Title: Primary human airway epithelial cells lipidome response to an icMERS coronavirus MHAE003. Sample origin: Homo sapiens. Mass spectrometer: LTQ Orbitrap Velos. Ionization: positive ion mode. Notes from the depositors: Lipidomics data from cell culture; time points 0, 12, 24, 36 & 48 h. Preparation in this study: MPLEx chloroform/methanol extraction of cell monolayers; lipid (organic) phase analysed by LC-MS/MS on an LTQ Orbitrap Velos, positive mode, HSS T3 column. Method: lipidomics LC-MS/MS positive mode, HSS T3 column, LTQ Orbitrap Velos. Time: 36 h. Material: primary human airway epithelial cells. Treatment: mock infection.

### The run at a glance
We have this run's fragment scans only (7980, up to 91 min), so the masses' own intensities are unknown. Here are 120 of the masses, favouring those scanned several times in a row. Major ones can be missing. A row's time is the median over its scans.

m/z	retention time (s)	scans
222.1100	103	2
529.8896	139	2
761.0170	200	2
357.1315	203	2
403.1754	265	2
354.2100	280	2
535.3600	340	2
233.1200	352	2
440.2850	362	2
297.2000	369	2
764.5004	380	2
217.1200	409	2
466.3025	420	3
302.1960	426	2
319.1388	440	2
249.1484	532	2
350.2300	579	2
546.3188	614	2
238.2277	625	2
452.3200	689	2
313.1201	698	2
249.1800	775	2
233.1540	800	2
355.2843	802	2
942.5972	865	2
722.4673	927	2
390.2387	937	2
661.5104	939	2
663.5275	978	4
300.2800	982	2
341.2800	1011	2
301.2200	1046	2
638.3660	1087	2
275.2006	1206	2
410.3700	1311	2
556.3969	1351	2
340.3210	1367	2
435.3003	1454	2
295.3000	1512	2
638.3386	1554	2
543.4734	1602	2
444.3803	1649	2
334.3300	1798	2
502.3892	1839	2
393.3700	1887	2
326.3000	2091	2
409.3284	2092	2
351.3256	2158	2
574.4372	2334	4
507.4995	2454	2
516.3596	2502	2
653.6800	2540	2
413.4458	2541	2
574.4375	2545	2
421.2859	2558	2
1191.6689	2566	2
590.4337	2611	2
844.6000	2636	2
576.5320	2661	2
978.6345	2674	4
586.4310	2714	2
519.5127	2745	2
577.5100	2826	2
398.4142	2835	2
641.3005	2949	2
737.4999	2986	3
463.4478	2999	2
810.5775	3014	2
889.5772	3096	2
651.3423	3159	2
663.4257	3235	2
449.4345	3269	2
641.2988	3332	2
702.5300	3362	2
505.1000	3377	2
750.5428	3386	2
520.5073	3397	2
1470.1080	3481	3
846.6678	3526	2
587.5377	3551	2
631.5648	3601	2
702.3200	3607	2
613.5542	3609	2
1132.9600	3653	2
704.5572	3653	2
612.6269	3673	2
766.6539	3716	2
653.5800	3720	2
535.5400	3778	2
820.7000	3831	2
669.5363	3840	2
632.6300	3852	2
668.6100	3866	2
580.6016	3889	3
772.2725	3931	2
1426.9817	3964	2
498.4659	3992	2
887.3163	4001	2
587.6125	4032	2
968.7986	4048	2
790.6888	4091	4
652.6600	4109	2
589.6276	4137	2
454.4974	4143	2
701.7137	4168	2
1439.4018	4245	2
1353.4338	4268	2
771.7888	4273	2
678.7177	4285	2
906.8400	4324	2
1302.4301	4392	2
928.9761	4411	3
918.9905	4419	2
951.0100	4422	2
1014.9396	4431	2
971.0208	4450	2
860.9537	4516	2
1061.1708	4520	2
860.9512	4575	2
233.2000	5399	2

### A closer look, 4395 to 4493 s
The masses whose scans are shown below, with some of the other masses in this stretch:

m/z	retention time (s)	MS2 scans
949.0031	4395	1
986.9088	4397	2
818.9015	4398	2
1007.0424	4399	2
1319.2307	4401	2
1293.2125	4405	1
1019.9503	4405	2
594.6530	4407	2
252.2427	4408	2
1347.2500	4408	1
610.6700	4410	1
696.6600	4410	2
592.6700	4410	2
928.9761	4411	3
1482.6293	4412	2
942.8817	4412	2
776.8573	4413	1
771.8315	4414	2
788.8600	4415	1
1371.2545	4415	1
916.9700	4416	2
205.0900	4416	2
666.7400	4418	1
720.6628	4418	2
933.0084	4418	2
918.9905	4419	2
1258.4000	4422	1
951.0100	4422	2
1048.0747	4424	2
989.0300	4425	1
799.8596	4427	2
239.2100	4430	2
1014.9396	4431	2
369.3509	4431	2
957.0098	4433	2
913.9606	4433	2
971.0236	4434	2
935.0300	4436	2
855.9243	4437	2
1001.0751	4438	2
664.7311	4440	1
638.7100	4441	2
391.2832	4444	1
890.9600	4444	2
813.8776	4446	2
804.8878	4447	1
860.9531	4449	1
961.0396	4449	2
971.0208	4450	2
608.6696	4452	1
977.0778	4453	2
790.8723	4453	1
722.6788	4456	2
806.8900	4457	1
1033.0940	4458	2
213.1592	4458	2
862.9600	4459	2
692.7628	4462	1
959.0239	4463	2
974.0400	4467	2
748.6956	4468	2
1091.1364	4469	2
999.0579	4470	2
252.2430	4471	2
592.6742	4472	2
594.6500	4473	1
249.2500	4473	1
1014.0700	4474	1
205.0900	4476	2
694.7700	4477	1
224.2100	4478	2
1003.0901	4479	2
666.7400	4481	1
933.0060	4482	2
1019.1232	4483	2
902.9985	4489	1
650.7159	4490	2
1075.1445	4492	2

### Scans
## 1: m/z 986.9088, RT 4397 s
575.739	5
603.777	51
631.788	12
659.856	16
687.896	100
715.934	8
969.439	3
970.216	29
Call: Ion formula probably C63H120NO6+. Much of the strong signal is not assigned to this ion.

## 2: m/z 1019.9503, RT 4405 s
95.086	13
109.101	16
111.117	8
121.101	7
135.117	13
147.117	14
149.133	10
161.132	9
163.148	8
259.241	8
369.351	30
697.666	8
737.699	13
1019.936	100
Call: Ion formula probably C72H123O2+. This scan alone may not settle the call.
Structure candidates for C72H122O2 [M+H]+, most likely first: CC(C)CCCC(C)C1CCC2C3CC=C4CC(CCCCCCCCC=CCCCCCCCC(=O)OC5CCC6(C)C(=CCC7C6CCC6(C)C(C(C)CCCC(C)C)CCC76)C5)CCC4(C)C3CCC12C (0.27); none of these (0.73)
Fragment ions: 737.699 C54H89+; 697.666 C51H85+; 369.351 C27H45+; 259.241 C19H31+; 163.148 C12H19+; 161.132 C12H17+; 149.133 C11H17+; 147.117 C11H15+; 135.117 C10H15+; 121.101 C9H13+; 111.117 C8H15+; 109.101 C8H13+; 95.086 C7H11+

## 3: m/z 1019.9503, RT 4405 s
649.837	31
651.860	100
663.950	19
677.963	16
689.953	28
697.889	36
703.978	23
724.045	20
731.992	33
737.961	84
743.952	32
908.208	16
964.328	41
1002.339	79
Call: Ion formula probably C72H123O2+. This scan alone may not settle the call. Much of the strong signal is not assigned to this ion.

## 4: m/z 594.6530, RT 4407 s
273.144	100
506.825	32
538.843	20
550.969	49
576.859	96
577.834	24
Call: The ion is C40H84NO+. This scan alone may not settle the call.

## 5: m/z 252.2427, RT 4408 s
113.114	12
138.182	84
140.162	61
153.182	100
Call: The ion is C15H30N3+. This scan alone may not settle the call. Much of the strong signal is not assigned to this ion.

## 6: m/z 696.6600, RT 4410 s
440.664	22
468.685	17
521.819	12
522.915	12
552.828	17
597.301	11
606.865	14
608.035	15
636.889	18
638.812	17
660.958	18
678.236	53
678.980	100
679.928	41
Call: Likely inorganic or metal-containing ion.

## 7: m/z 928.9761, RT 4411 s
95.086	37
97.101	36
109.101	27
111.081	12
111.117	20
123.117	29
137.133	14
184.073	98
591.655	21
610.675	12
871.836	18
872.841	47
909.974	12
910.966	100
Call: Mass differences fit H2O to 910.966. Fragments with one fitting formula: 137.133 C10H17+, 123.117 C9H15+, 111.117 C8H15+, 111.081 C7H11O+, 109.101 C8H13+, 97.101 C7H13+, 95.086 C7H11+.

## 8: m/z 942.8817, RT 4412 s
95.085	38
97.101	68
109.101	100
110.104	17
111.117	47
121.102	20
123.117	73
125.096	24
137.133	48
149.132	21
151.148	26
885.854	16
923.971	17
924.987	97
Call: Ion formula probably C61H116NO5+.
Fragment ions: 885.854 C58H111NO4+•; 151.148 C11H19+; 149.132 C11H17+; 137.133 C10H17+; 125.096 C8H13O+; 123.117 C9H15+; 121.102 C9H13+; 111.117 C8H15+; 109.101 C8H13+; 97.101 C7H13+; 95.085 C7H11+

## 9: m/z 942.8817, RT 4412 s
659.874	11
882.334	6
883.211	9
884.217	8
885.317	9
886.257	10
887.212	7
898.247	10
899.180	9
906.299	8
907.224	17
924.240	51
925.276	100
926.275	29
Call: Ion formula probably C61H116NO5+. This scan alone may not settle the call. Much of the strong signal is not assigned to this ion.

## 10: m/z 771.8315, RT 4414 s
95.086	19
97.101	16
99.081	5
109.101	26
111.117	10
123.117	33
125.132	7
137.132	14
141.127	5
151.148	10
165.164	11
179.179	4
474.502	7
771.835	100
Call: Fragments with one fitting formula: 165.164 C12H21+, 151.148 C11H19+, 137.132 C10H17+, 125.132 C9H17+, 123.117 C9H15+, 111.117 C8H15+, 109.101 C8H13+, 99.081 C6H11O+, 97.101 C7H13+, 95.086 C7H11+.

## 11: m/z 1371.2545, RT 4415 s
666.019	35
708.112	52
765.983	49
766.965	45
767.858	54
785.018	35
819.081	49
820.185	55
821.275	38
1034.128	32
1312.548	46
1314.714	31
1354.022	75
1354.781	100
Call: Ion formula probably C94H164NO4+. Another ion of the same compound would help confirm this. Much of the strong signal is not assigned to this ion.

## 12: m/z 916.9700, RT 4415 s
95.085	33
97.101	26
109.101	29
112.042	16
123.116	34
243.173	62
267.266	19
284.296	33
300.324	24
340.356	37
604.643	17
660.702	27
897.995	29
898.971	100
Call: Fragments with one fitting formula: 123.116 C9H15+, 109.101 C8H13+, 97.101 C7H13+, 95.085 C7H11+.

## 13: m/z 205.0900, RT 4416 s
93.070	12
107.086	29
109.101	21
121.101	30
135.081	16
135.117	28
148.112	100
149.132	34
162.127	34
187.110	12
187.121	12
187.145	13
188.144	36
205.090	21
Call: Fragments with one fitting formula: 109.101 C8H13+.

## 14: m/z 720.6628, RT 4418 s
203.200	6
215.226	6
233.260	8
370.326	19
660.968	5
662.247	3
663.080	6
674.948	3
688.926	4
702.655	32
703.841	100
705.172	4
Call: Ion formula probably C49H86NO2+. This scan alone may not settle the call.

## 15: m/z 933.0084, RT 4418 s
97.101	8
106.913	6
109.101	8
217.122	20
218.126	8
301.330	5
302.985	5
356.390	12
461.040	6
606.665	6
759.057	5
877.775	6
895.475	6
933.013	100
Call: Fragments with one fitting formula: 109.101 C8H13+, 97.101 C7H13+.

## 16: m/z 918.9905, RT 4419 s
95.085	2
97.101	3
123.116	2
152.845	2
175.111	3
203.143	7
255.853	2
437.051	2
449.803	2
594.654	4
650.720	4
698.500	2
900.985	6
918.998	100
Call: Mass differences fit H2O to 900.985. Fragments with one fitting formula: 123.116 C9H15+, 97.101 C7H13+, 95.085 C7H11+.

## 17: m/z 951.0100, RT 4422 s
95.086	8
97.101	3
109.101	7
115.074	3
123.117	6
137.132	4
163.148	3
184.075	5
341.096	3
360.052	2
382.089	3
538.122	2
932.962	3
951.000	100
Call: Fragments with one fitting formula: 163.148 C12H19+, 137.132 C10H17+, 123.117 C9H15+, 109.101 C8H13+, 97.101 C7H13+, 95.086 C7H11+.

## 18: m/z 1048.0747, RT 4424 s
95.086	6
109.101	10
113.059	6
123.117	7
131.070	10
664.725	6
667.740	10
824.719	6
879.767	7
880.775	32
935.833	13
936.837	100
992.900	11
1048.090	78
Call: Fragments with one fitting formula: 123.117 C9H15+, 109.101 C8H13+, 95.086 C7H11+.

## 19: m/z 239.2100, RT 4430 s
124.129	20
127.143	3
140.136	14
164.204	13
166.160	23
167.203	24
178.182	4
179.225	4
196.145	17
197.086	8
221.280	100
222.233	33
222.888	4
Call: The ion is C14H27N2O+. This scan alone may not settle the call. Much of the strong signal is not assigned to this ion.

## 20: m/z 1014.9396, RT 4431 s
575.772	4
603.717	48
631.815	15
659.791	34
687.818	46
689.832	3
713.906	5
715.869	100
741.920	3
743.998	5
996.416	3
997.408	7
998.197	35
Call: Ion formula probably C65H124NO6+. This scan alone may not settle the call.

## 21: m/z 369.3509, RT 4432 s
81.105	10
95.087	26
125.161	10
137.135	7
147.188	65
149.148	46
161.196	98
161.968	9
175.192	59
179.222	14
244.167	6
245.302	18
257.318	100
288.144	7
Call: The ion is C27H45+. This scan alone may not settle the call. Much of the strong signal is not assigned to this ion.

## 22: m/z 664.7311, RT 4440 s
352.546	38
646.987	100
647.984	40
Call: Likely inorganic or metal-containing ion. This scan alone may not settle the call.

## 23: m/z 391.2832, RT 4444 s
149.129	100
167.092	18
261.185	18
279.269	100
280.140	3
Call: Ion formula probably C24H39O4+. This scan alone may not settle the call.
Fragment ions: 279.269 C19H35O+ loss of C5H4O3; 261.185 C17H25O2+ loss of C7H14O2

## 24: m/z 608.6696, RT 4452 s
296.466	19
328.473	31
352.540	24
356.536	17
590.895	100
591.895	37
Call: Ion formula probably C41H86NO+. This scan alone may not settle the call.

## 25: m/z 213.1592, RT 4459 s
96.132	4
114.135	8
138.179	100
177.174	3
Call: Ion formula probably C11H21N2O2+. This scan alone may not settle the call. Much of the strong signal is not assigned to this ion.

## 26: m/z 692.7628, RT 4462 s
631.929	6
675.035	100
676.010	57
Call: Likely inorganic or metal-containing ion. This scan alone may not settle the call.

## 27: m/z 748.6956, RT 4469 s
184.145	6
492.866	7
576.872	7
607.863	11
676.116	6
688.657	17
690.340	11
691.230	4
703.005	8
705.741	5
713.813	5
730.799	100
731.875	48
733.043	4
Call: Ion formula probably C51H90NO2+. This scan alone may not settle the call.

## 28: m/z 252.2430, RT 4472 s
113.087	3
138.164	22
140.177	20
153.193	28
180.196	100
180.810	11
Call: The ion is C15H30N3+. This scan alone may not settle the call. Much of the strong signal is not assigned to this ion.

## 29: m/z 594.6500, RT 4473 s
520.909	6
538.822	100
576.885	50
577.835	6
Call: Likely inorganic or metal-containing ion.

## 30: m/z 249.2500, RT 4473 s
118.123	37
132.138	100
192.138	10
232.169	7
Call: No annotation.

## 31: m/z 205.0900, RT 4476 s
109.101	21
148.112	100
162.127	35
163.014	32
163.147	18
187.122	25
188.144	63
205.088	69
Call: Fragments with one fitting formula: 109.101 C8H13+.

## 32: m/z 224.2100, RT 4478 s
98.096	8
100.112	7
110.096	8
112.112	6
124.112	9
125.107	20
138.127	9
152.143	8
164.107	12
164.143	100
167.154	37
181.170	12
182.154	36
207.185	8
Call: Likely formula C13H25N3 ([M+H]+, ion C13H26N3+).
Structure candidates for C13H25N3 [M+H]+, most likely first: CC(C)C1N2CC3(C)CN1CC(C)(C2)C3N (0.11); none of these (0.89)
Fragment ions: 207.185 C13H23N2+ loss of NH3; 181.170 C11H21N2+ loss of C2H5N; 167.154 C10H19N2+ loss of C3H7N; 164.143 C11H18N+ loss of C2H8N2; 152.143 C10H18N+ loss of C3H8N2; 138.127 C9H16N+ loss of C4H10N2; 125.107 C7H13N2+ loss of C6H13N; 124.112 C8H14N+ loss of C5H12N2; 112.112 C7H14N+ loss of C6H12N2; 110.096 C7H12N+ loss of C6H14N2; 100.112 C6H14N+ loss of C7H12N2; 98.096 C6H12N+ loss of C7H14N2

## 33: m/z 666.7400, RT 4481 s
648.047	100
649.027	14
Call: Likely inorganic or metal-containing ion. This scan alone may not settle the call.

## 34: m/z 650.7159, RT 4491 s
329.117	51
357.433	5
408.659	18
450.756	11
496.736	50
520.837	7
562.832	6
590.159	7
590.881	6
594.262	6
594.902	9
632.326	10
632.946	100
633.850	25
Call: Likely inorganic or metal-containing ion.

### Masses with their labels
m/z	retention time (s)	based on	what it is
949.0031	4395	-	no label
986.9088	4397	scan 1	tentatively C63H120NO6+ (the spectrum may be mixed)
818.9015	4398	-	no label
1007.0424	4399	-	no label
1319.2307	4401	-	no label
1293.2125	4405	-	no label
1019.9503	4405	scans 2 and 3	tentatively C72H123O2+
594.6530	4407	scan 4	probably C40H84NO+
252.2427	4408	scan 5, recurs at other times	probably C15H30N3+ (the spectrum may be mixed) (perhaps background, or a peak's tail)
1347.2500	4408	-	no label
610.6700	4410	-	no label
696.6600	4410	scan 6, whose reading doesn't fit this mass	no label
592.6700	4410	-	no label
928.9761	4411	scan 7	no label
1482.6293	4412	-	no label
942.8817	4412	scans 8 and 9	tentatively C61H116NO5+
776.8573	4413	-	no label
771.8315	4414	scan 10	no label
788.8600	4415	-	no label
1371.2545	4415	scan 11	tentatively C94H164NO4+ (the spectrum may be mixed)
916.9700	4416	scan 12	no label
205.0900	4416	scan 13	no label
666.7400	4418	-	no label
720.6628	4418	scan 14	tentatively C49H86NO2+
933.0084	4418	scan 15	no label
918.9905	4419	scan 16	no label
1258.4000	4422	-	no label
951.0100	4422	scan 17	no label
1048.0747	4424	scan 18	no label
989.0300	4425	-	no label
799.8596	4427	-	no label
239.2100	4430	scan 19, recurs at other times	probably C14H27N2O+ (the spectrum may be mixed) (perhaps background, or a peak's tail)
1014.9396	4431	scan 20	tentatively C65H124NO6+
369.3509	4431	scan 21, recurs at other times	probably C27H45+ (the spectrum may be mixed) (perhaps background, or a peak's tail)
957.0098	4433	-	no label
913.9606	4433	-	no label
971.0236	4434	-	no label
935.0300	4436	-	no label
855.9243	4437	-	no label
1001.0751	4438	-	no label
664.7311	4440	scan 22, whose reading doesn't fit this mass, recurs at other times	no label (perhaps background, or a peak's tail)
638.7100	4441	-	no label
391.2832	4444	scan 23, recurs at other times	tentatively C24H39O4+ (perhaps background, or a peak's tail)
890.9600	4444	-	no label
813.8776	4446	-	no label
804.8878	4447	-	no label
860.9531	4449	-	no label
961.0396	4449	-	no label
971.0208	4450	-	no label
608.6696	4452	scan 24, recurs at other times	tentatively C41H86NO+ (perhaps background, or a peak's tail)
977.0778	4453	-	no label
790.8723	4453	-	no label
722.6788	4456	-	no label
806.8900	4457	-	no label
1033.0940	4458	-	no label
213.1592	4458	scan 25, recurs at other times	tentatively C11H21N2O2+ (the spectrum may be mixed) (perhaps background, or a peak's tail)
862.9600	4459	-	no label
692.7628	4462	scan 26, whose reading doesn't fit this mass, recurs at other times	no label (perhaps background, or a peak's tail)
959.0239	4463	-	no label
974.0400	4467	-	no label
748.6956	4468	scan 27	tentatively C51H90NO2+
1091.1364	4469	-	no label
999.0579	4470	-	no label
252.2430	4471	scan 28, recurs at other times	probably C15H30N3+ (the spectrum may be mixed) (perhaps background, or a peak's tail)
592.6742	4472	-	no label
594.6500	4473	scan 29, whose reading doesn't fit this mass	no label
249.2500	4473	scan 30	no label
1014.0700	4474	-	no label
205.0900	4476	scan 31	no label
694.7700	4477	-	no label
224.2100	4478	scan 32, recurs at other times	probably C13H25N3 [M+H]+ (perhaps background, or a peak's tail)
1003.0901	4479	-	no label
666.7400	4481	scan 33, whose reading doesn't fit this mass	no label
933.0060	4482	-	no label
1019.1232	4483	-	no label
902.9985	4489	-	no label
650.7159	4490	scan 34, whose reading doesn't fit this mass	no label
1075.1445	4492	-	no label